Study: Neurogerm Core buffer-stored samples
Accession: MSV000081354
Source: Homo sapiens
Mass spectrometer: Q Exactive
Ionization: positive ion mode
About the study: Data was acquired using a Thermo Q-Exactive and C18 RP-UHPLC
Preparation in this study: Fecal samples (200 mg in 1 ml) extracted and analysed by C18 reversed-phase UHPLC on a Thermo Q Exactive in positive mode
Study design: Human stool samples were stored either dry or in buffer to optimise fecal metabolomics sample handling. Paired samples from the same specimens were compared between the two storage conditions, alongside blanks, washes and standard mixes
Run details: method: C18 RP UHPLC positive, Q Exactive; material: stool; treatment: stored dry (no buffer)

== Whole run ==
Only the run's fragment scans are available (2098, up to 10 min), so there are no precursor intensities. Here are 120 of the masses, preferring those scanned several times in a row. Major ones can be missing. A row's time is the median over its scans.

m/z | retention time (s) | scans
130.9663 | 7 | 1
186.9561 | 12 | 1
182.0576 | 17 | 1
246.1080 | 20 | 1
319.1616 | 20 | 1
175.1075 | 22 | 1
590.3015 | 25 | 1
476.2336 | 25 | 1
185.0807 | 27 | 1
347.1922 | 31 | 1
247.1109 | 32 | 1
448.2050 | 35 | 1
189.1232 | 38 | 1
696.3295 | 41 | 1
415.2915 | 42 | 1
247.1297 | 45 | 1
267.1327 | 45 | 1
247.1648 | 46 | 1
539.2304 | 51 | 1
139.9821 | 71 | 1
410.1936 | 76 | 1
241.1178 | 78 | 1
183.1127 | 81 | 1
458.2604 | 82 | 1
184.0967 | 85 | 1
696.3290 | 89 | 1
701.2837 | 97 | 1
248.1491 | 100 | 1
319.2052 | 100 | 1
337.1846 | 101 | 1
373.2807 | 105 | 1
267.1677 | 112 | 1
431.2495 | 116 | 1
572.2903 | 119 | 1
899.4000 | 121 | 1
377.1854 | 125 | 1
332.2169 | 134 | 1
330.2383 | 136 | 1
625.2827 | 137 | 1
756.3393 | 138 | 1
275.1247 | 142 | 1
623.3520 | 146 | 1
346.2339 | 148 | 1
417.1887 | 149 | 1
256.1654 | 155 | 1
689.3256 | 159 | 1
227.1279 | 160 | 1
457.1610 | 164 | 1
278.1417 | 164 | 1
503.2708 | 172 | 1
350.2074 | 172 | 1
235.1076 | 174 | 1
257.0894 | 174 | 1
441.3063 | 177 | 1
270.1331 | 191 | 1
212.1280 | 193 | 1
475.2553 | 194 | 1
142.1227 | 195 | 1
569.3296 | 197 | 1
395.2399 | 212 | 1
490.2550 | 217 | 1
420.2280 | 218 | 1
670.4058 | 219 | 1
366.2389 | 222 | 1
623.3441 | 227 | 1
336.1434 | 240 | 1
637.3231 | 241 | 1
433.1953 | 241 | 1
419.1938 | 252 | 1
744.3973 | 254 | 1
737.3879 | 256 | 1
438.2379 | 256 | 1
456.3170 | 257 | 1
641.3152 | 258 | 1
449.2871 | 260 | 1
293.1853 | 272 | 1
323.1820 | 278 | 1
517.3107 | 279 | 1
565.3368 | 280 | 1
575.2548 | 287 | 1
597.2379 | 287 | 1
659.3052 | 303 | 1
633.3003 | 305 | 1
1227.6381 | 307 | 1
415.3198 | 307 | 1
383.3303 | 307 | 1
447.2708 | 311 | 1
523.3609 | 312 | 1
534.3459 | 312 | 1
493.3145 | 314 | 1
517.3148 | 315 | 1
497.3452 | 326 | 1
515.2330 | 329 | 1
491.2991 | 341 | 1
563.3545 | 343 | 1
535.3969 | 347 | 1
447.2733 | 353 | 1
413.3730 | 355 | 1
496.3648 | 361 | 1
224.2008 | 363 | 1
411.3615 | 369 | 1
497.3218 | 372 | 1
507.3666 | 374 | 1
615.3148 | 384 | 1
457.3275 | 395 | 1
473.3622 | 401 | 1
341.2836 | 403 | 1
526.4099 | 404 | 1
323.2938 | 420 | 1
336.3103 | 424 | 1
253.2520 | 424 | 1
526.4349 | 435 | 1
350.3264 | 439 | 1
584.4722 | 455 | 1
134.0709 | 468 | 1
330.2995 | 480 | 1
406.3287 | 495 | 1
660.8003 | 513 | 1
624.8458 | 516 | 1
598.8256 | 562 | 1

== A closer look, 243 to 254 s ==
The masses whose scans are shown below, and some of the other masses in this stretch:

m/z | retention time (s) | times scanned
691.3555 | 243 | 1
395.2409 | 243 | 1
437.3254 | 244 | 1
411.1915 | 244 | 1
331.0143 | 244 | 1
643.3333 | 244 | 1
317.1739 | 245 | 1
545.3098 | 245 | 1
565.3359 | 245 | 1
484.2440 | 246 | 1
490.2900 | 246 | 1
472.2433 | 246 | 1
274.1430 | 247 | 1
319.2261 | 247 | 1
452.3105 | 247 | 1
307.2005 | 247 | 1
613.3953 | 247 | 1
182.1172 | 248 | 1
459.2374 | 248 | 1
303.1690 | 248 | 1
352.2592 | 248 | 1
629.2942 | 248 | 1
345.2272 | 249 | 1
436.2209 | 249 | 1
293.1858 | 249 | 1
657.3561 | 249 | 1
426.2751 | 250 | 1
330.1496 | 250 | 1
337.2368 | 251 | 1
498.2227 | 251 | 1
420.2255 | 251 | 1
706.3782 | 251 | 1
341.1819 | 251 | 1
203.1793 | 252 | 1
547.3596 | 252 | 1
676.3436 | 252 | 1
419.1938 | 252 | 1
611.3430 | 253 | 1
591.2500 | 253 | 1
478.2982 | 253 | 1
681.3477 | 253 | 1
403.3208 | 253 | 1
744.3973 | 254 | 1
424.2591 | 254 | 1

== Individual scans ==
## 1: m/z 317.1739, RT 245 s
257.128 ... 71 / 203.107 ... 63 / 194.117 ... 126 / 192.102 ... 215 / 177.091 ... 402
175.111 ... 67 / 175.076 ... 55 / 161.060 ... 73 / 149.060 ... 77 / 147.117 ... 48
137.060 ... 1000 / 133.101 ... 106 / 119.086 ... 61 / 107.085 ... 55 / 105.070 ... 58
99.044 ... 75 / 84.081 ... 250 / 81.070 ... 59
Fragments with one fitting formula: 133.101 C10H13+, 119.086 C9H11+, 107.085 C8H11+, 105.070 C8H9+, 99.044 C5H7O2+, 84.081 C5H10N+, 81.070 C6H9+. Possible markers: 84.081 (lysine or pipecolate immonium). No confident formula. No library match.

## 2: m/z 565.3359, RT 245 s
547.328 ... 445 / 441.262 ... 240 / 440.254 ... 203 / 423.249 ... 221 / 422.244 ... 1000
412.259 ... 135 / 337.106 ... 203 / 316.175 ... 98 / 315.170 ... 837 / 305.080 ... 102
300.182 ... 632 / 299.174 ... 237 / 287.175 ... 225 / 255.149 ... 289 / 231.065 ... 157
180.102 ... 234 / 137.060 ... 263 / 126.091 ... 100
Precursor loses H2O to 547.328. Formula candidates: C32H45N4O5+ 0.08. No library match.

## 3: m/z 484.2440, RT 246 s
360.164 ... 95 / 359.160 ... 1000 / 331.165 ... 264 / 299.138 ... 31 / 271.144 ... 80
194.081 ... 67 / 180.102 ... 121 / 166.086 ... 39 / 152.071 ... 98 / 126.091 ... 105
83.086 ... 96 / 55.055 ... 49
The ion is C26H34N3O6+. Estimated probability 0.98. Likely class: Tetrapyrroles and derivatives.
Fragment ions: 55.055 C4H7+ | 83.086 C6H11+ | 126.091 C7H12NO+ | 152.071 C8H10NO2+ | 180.102 C10H14NO2+ | 194.081 C10H12NO3+ | 271.144 C16H19N2O2+ | 331.165 C18H23N2O4+ (loss of C8H11NO2) | 359.160 C19H23N2O5+ (loss of C7H11NO)

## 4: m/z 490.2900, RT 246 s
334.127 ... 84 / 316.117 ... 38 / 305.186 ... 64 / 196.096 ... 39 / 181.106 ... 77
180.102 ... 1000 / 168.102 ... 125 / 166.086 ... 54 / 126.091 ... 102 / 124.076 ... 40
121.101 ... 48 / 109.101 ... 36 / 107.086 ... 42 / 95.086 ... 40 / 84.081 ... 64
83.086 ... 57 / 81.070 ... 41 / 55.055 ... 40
Tentative composition C26H40N3O6+. Estimated probability 0.61.
Fragment ions: 55.055 C4H7+ | 81.070 C6H9+ | 83.086 C6H11+ | 84.081 C5H10N+ | 107.086 C8H11+ | 121.101 C9H13+ | 124.076 C7H10NO+ | 126.091 C7H12NO+ | 166.086 C9H12NO2+ | 168.102 C9H14NO2+ | 180.102 C10H14NO2+ | 305.186 C17H25N2O3+ (loss of C9H15NO3) | 334.127 C17H20NO6+ (loss of C9H20N2)

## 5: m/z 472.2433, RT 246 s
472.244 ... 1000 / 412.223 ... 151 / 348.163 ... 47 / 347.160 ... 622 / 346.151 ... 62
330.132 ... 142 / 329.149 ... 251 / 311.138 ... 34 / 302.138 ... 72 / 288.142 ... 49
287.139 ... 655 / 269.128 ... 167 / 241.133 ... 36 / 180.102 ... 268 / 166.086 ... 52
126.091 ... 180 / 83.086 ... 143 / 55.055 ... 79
Ion C25H34N3O6+, likely [M+H]+ of C25H33N3O6; structure open. Estimated probability 0.92. Likely class: Tetrapyrroles and derivatives.
Fragment ions: 55.055 C4H7+ | 83.086 C6H11+ | 126.091 C7H12NO+ | 166.086 C9H12NO2+ | 180.102 C10H14NO2+ | 241.133 C15H17N2O+ | 269.128 C16H17N2O2+ | 287.139 C16H19N2O3+ (loss of C9H15NO3) | 302.138 C17H20NO4+ (loss of C8H14N2O2) | 311.138 C18H19N2O3+ (loss of C7H15NO3) | 329.149 C18H21N2O4+ (loss of C7H13NO2) | 330.132 C18H20NO5+ (loss of C7H14N2O) | 347.160 C18H23N2O5+ (loss of C7H11NO) | 412.223 C23H30N3O4+ (loss of C2H4O2) | 472.244 C25H34N3O6+ (precursor)

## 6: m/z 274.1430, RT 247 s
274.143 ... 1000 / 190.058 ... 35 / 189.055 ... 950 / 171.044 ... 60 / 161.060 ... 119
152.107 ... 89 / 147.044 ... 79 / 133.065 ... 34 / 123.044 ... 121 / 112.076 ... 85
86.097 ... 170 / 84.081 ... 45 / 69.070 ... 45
Tentatively O=C(C=CC=Cc1ccc(O)c(O)c1)N1CCCCC1 (C16H19NO3, [M+H]+). Estimated probability 0.66. Likely class: Piperidines.
Chance of each structure for C16H19NO3 [M+H]+: O=C(C=CC=Cc1ccc(O)c(O)c1)N1CCCCC1, p=66% | not listed, p=34%
Fragment ions: 69.070 C5H9+ | 84.081 C5H10N+ (loss of C11H10O3) | 86.097 C5H12N+ (loss of C11H8O3) | 112.076 C6H10NO+ (loss of C10H10O2) | 123.044 C7H7O2+ (loss of C9H13NO) | 147.044 C9H7O2+ (loss of C7H13NO) | 152.107 C9H14NO+ (loss of C7H6O2) | 161.060 C10H9O2+ (loss of C6H11NO) | 171.044 C11H7O2+ (loss of C5H13NO) | 189.055 C11H9O3+ (loss of C5H11N) | 274.143 C16H20NO3+ (precursor)

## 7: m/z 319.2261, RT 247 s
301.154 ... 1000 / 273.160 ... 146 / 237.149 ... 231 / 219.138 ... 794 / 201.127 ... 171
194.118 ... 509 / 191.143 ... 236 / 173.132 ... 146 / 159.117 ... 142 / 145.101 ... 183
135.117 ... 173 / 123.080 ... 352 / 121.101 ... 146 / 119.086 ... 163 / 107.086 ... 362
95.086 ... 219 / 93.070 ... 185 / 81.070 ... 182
The ion is C20H31O3+. Estimated probability 1.00.
Fragment ions: 81.070 C6H9+ | 93.070 C7H9+ | 95.086 C7H11+ | 107.086 C8H11+ | 119.086 C9H11+ | 121.101 C9H13+ (loss of C11H18O3) | 123.080 C8H11O+ (loss of C12H20O2) | 135.117 C10H15+ (loss of C10H16O3) | 145.101 C11H13+ (loss of C9H18O3) | 159.117 C12H15+ (loss of C8H16O3) | 173.132 C13H17+ (loss of C7H14O3) | 191.143 C13H19O+ (loss of C7H12O2) | 201.127 C14H17O+ (loss of C6H14O2) | 219.138 C14H19O2+ (loss of C6H12O) | 237.149 C14H21O3+ (loss of C6H10)

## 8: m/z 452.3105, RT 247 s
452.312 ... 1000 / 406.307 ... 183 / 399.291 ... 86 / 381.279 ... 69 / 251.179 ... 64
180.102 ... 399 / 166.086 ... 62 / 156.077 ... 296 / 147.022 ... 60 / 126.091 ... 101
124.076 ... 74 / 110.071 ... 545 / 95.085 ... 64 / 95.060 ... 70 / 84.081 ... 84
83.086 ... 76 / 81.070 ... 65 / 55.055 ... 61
Ion C24H42N3O5+, likely [M+H]+ of C24H41N3O5; structure open. Estimated probability 0.80.
Chance of each structure for C24H41N3O5 [M+H]+: O=C(CCCCCCCC1OC1CCCCCCCCO)NC(Cc1cnc[nH]1)C(=O)O (in silico), p=8% | O=C(O)CCCCCCCCCCCCCCCCC(=O)NC(Cc1cnc[nH]1)C(=O)O (in silico), p=8% | not listed, p=84%
Fragment ions: 55.055 C4H7+ | 81.070 C6H9+ | 83.086 C6H11+ | 84.081 C5H10N+ | 95.060 C5H7N2+ | 95.085 C7H11+ | 110.071 C5H8N3+ | 124.076 C7H10NO+ | 126.091 C7H12NO+ | 156.077 C6H10N3O2+ | 166.086 C9H12NO2+ | 180.102 C10H14NO2+ | 381.279 C24H35N3O+• | 406.307 C23H40N3O3+ (loss of CH2O2) | 452.312 C24H42N3O5+ (precursor)

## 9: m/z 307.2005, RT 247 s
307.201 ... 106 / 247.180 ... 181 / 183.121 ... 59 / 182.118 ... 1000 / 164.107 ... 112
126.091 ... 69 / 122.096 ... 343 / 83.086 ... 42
Tentative composition C17H27N2O3+. Estimated probability 0.51.
Fragment ions: 83.086 C6H11+ | 122.096 C8H12N+ (loss of C9H15NO3) | 126.091 C7H12NO+ (loss of C10H15NO2) | 164.107 C10H14NO+ (loss of C7H13NO2) | 182.118 C10H16NO2+ (loss of C7H11NO) | 247.180 C15H23N2O+ (loss of C2H4O2) | 307.201 C17H27N2O3+ (precursor)

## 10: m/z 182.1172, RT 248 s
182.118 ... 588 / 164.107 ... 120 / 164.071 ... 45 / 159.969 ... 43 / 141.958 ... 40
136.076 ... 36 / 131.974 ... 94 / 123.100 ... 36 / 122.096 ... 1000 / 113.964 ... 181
Ion C10H16NO2+, likely [M+H]+ of C10H15NO2; structure open. Estimated probability 0.99.
Chance of each structure for C10H15NO2 [M+H]+: 3-(2,4,5-trimethyl-1H-pyrrol-3-yl)propanoic acid, Cc1[nH]c(C)c(CCC(=O)O)c1C, p=13% | 3-(3,4,5-trimethyl-1H-pyrrol-2-yl)propanoic acid, Cc1[nH]c(CCC(=O)O)c(C)c1C, p=6% | not listed, p=81%
Fragment ions: 122.096 C8H12N+ (loss of C2H4O2) | 164.107 C10H14NO+ (loss of H2O) | 182.118 C10H16NO2+ (precursor)

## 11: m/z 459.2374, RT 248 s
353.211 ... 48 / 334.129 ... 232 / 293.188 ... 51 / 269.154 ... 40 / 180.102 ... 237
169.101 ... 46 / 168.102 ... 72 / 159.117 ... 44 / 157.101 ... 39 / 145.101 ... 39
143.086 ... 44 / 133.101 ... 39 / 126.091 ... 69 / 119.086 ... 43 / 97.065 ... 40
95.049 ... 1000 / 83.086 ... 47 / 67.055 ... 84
Tentative composition C26H35O7+. Estimated probability 0.59.
Fragment ions: 67.055 C5H7+ | 83.086 C6H11+ | 95.049 C6H7O+ | 119.086 C9H11+ | 143.086 C11H11+ | 159.117 C12H15+ | 169.101 C13H13+ | 353.211 C23H29O3+ (loss of C3H6O4)

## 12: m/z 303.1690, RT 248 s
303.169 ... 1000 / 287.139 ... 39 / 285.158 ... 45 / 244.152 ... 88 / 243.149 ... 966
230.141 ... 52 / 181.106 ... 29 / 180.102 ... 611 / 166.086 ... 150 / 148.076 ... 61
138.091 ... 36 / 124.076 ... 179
The ion is C17H23N2O3+. Estimated probability 0.96.
Fragment ions: 124.076 C7H10NO+ (loss of C10H13NO2) | 148.076 C9H10NO+ (loss of C8H13NO2) | 166.086 C9H12NO2+ (loss of C8H11NO) | 180.102 C10H14NO2+ (loss of C7H9NO) | 243.149 C15H19N2O+ (loss of C2H4O2) | 285.158 C17H21N2O2+ (loss of H2O) | 287.139 C16H19N2O3+ (loss of CH4) | 303.169 C17H23N2O3+ (precursor)

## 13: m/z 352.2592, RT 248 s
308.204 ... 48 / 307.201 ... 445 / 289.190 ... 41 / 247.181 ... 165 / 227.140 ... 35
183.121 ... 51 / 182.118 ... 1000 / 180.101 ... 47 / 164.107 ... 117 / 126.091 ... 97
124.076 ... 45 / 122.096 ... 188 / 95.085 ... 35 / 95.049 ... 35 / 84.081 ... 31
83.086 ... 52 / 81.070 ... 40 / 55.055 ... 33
Tentative composition C19H34N3O3+. Estimated probability 0.82.
Fragment ions: 83.086 C6H11+ | 122.096 C8H12N+ | 124.076 C7H10NO+ | 126.091 C7H12NO+ | 164.107 C10H14NO+ (loss of C9H20N2O2) | 180.101 C10H14NO2+ (loss of C9H20N2O) | 182.118 C10H16NO2+ (loss of C9H18N2O) | 247.181 C15H23N2O+ (loss of C4H11NO2) | 289.190 C17H25N2O2+ | 307.201 C17H27N2O3+ (loss of C2H7N)

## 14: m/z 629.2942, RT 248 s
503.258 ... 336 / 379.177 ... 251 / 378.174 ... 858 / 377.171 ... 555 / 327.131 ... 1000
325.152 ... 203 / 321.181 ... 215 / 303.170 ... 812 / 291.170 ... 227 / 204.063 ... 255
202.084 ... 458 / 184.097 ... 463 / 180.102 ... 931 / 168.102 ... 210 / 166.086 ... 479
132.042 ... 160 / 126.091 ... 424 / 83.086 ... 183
Ion C33H42N4NaO7+, likely [M+Na]+ of C33H42N4O7; structure open. This ion alone may not settle the call. Estimated probability 0.73.
Fragment ions: 83.086 C6H11+ | 126.091 C7H12NO+ | 132.042 C6H7NNaO+ | 166.086 C9H12NO2+ | 168.102 C9H14NO2+ | 180.102 C10H14NO2+ | 184.097 C9H14NO3+ | 202.084 C10H13NNaO2+ | 204.063 C9H11NNaO3+ | 291.170 C16H23N2O3+ | 378.174 C17H27N2NaO6+•

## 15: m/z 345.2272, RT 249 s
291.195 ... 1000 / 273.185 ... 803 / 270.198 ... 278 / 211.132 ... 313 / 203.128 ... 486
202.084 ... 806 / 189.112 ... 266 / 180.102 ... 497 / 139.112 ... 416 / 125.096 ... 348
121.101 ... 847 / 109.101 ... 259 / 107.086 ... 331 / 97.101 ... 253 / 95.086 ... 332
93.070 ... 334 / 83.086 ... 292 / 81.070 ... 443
Precursor loses 3 H2O to 291.195. Fragments with one fitting formula: 121.101 C9H13+, 109.101 C8H13+, 107.086 C8H11+, 97.101 C7H13+, 95.086 C7H11+, 93.070 C7H9+, 83.086 C6H11+, 81.070 C6H9+. No confident formula. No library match.

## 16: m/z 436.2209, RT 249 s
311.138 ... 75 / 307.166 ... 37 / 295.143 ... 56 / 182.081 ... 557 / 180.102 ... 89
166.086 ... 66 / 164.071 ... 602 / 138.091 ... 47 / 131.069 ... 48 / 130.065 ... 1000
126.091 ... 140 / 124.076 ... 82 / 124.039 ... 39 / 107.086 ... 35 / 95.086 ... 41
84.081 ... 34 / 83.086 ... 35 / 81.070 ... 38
Tentative composition C25H30N3O4+. Estimated probability 0.66.
Fragment ions: 95.086 C7H11+ | 124.076 C7H10NO+ | 126.091 C7H12NO+ | 130.065 C9H8N+ | 138.091 C8H12NO+ | 164.071 C9H10NO2+ | 166.086 C9H12NO2+ | 180.102 C10H14NO2+ | 182.081 C9H12NO3+ | 295.143 C18H19N2O2+ (loss of C7H11NO2) | 311.138 C18H19N2O3+ (loss of C7H11NO)

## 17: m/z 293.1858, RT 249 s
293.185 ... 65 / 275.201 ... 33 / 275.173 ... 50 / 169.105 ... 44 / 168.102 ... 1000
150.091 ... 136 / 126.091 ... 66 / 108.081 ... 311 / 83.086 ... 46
The ion is C16H25N2O3+. Estimated probability 0.98.
Fragment ions: 83.086 C6H11+ | 108.081 C7H10N+ (loss of C9H15NO3) | 126.091 C7H12NO+ (loss of C9H13NO2) | 150.091 C9H12NO+ (loss of C7H13NO2) | 168.102 C9H14NO2+ (loss of C7H11NO) | 293.185 C16H25N2O3+ (precursor)

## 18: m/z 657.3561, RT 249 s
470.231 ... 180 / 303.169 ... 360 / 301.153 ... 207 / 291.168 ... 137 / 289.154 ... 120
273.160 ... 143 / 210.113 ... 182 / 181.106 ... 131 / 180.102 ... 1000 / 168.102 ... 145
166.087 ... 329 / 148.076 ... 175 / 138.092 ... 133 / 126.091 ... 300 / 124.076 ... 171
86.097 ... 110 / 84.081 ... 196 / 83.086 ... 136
Tentatively CC(C)c1nc(CN(C)C(=O)NC(CCN2CCOCC2)C(=O)NC(CCC(N)Cc2ccccc2)Cc2ccccc2)cs1 (C35H50N6O3S, [M+Na]+). This ion alone may not settle the call. Estimated probability 0.51.
Fragment ions: 83.086 C6H11+ | 84.081 C5H10N+ | 86.097 C5H12N+ | 124.076 C7H10NO+ | 126.091 C7H12NO+ | 138.092 C8H12NO+ | 148.076 C9H10NO+ | 166.087 C9H12NO2+ | 168.102 C9H14NO2+ | 180.102 C10H14NO2+ | 210.113 C11H16NO3+ | 291.168 C14H24N2NaO3+

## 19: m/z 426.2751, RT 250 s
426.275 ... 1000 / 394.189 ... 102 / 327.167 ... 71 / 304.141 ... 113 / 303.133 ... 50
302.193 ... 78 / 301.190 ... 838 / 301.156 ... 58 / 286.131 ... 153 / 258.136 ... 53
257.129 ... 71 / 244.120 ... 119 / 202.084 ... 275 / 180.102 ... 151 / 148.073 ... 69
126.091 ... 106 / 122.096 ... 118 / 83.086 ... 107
Fragments with one fitting formula: 122.096 C8H12N+, 83.086 C6H11+. No confident formula. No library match.

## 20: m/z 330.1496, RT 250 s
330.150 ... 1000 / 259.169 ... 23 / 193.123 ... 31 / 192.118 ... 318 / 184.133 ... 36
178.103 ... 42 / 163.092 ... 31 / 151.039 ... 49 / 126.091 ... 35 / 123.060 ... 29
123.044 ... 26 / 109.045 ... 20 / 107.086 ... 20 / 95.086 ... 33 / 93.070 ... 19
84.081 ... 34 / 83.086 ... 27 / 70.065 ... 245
C19H20FNO3, [M+H]+: Paroxetine or an isomer (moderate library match). Fc1ccc(C2CCNCC2COc2ccc3c(c2)OCO3)cc1. Belongs to Piperidines.
Fragment ions: 70.065 C4H8N+ | 84.081 C5H10N+ | 109.045 C7H6F+ | 123.044 C7H7O2+ | 123.060 C8H8F+ | 151.039 C8H7O3+ (loss of C11H14FN) | 163.092 C11H12F+ (loss of C8H9NO3) | 178.103 C11H13FN+ (loss of C8H8O3) | 192.118 C12H15FN+ (loss of C7H6O3) | 330.150 C19H21FNO3+ (precursor)

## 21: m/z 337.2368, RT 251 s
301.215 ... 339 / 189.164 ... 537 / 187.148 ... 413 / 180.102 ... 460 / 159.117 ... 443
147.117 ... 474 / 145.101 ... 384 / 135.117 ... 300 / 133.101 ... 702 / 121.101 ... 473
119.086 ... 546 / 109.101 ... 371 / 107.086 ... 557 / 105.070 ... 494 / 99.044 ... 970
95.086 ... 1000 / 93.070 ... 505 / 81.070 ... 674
The ion is C20H33O4+. Estimated probability 1.00.
Fragment ions: 81.070 C6H9+ | 93.070 C7H9+ | 95.086 C7H11+ | 99.044 C5H7O2+ | 105.070 C8H9+ | 107.086 C8H11+ | 109.101 C8H13+ | 119.086 C9H11+ | 121.101 C9H13+ | 133.101 C10H13+ | 135.117 C10H15+ | 145.101 C11H13+ (loss of C9H20O4) | 147.117 C11H15+ (loss of C9H18O4) | 159.117 C12H15+ (loss of C8H18O4) | 187.148 C14H19+ (loss of C6H14O4) | 189.164 C14H21+ (loss of C6H12O4) | 301.215 C20H29O2+ (loss of 2 H2O)

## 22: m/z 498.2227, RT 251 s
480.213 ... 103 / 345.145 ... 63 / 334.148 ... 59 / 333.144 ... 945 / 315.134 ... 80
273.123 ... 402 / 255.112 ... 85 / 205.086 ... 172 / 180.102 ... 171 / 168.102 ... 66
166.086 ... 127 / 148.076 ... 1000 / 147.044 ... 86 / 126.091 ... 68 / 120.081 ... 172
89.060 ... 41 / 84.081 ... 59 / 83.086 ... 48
Tentative composition C26H32N3O7+. Estimated probability 0.78.
Fragment ions: 83.086 C6H11+ | 84.081 C5H10N+ | 120.081 C8H10N+ | 126.091 C7H12NO+ | 147.044 C9H7O2+ | 148.076 C9H10NO+ | 166.086 C9H12NO2+ | 168.102 C9H14NO2+ | 180.102 C10H14NO2+ | 205.086 C12H13O3+ | 255.112 C15H15N2O2+ | 273.123 C15H17N2O3+ | 315.134 C17H19N2O4+ (loss of C9H13NO3) | 333.144 C17H21N2O5+ (loss of C9H11NO2) | 345.145 C18H21N2O5+ (loss of C8H11NO2) | 480.213 C26H30N3O6+ (loss of H2O)

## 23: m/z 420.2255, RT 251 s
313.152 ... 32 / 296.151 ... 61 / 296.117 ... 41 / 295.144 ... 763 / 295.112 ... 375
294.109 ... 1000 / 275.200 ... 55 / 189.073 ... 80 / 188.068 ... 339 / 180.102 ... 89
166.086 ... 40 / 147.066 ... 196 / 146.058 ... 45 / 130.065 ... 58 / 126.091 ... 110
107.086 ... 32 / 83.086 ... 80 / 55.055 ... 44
Tentative composition C25H30N3O3+. This scan alone may not settle the call.

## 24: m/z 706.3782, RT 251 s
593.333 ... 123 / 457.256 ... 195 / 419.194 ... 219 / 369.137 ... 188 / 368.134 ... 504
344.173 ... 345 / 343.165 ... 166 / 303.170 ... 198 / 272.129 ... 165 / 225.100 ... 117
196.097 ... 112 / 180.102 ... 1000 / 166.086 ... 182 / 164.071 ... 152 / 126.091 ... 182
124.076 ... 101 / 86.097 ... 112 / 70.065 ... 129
Fragments with one fitting formula: 124.076 C7H10NO+, 86.097 C5H12N+, 70.065 C4H8N+. No confident formula. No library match.

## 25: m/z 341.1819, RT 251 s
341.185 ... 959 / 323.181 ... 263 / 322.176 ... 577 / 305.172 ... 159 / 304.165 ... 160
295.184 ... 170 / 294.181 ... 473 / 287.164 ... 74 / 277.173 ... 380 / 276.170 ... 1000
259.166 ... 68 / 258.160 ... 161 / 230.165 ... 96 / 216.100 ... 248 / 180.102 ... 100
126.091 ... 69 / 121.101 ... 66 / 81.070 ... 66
Tentative composition C18H26N2NaO3+. This scan alone may not settle the call.

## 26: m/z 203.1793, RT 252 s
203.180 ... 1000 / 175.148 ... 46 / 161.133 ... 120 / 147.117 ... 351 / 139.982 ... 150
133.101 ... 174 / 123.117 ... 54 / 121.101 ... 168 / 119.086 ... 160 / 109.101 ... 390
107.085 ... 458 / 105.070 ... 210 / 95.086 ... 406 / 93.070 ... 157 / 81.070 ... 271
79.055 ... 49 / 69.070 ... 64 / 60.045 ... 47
The ion is C15H23+. Estimated probability 1.00.
Fragment ions: 69.070 C5H9+ (loss of C10H14) | 79.055 C6H7+ (loss of C9H16) | 81.070 C6H9+ (loss of C9H14) | 93.070 C7H9+ (loss of C8H14) | 95.086 C7H11+ (loss of C8H12) | 105.070 C8H9+ (loss of C7H14) | 107.085 C8H11+ (loss of C7H12) | 109.101 C8H13+ (loss of C7H10) | 119.086 C9H11+ (loss of C6H12) | 121.101 C9H13+ (loss of C6H10) | 123.117 C9H15+ (loss of C6H8) | 133.101 C10H13+ (loss of C5H10) | 147.117 C11H15+ (loss of C4H8) | 161.133 C12H17+ (loss of C3H6) | 175.148 C13H19+ (loss of C2H4) | 203.180 C15H23+ (precursor)

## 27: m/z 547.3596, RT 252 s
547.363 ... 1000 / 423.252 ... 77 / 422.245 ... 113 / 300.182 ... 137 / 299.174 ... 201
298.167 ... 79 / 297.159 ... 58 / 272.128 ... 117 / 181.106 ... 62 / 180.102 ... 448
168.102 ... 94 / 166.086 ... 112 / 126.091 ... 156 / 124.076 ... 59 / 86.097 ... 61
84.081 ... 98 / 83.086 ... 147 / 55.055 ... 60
Fragments with one fitting formula: 86.097 C5H12N+, 84.081 C5H10N+, 83.086 C6H11+, 55.055 C4H7+. Possible markers: 84.081 (lysine or pipecolate immonium). No confident formula. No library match.

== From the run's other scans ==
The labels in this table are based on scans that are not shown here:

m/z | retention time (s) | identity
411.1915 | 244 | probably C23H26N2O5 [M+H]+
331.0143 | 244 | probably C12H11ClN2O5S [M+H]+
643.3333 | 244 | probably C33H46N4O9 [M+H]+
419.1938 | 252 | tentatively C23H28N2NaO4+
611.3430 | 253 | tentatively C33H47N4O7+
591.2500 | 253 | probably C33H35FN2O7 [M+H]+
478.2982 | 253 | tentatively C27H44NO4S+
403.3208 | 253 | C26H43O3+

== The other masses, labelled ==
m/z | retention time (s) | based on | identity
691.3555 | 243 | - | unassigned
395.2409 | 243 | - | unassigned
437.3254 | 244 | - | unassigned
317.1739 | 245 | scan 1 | unassigned
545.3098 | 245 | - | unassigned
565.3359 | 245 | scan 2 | unassigned
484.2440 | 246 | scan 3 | C26H34N3O6+
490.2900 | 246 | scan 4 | tentatively C26H40N3O6+
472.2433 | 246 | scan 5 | probably C25H33N3O6 [M+H]+
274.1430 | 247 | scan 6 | tentatively O=C(C=CC=Cc1ccc(O)c(O)c1)N1CCCCC1, C16H19NO3 [M+H]+
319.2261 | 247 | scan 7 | C20H31O3+
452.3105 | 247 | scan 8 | probably C24H41N3O5 [M+H]+
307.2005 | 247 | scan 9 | tentatively C17H27N2O3+
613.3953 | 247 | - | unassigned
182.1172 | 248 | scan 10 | probably C10H15NO2 [M+H]+
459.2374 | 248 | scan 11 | tentatively C26H35O7+
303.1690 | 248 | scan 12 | C17H23N2O3+
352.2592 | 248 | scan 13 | tentatively C19H34N3O3+
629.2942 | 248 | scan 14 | probably C33H42N4O7 [M+Na]+
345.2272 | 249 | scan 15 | unassigned
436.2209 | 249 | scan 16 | tentatively C25H30N3O4+
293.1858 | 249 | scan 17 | C16H25N2O3+
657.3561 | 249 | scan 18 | tentatively CC(C)c1nc(CN(C)C(=O)NC(CCN2CCOCC2)C(=O)NC(CCC(N)Cc2ccccc2)Cc2ccccc2)cs1, C35H50N6O3S [M+Na]+
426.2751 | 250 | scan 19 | unassigned
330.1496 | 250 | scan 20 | tentatively Paroxetine or an isomer, C19H20FNO3 [M+H]+
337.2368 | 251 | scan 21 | C20H33O4+
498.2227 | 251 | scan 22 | tentatively C26H32N3O7+
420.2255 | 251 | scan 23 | tentatively C25H30N3O3+
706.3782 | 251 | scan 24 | unassigned
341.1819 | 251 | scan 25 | tentatively C18H26N2NaO3+
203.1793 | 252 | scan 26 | C15H23+
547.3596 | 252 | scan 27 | unassigned
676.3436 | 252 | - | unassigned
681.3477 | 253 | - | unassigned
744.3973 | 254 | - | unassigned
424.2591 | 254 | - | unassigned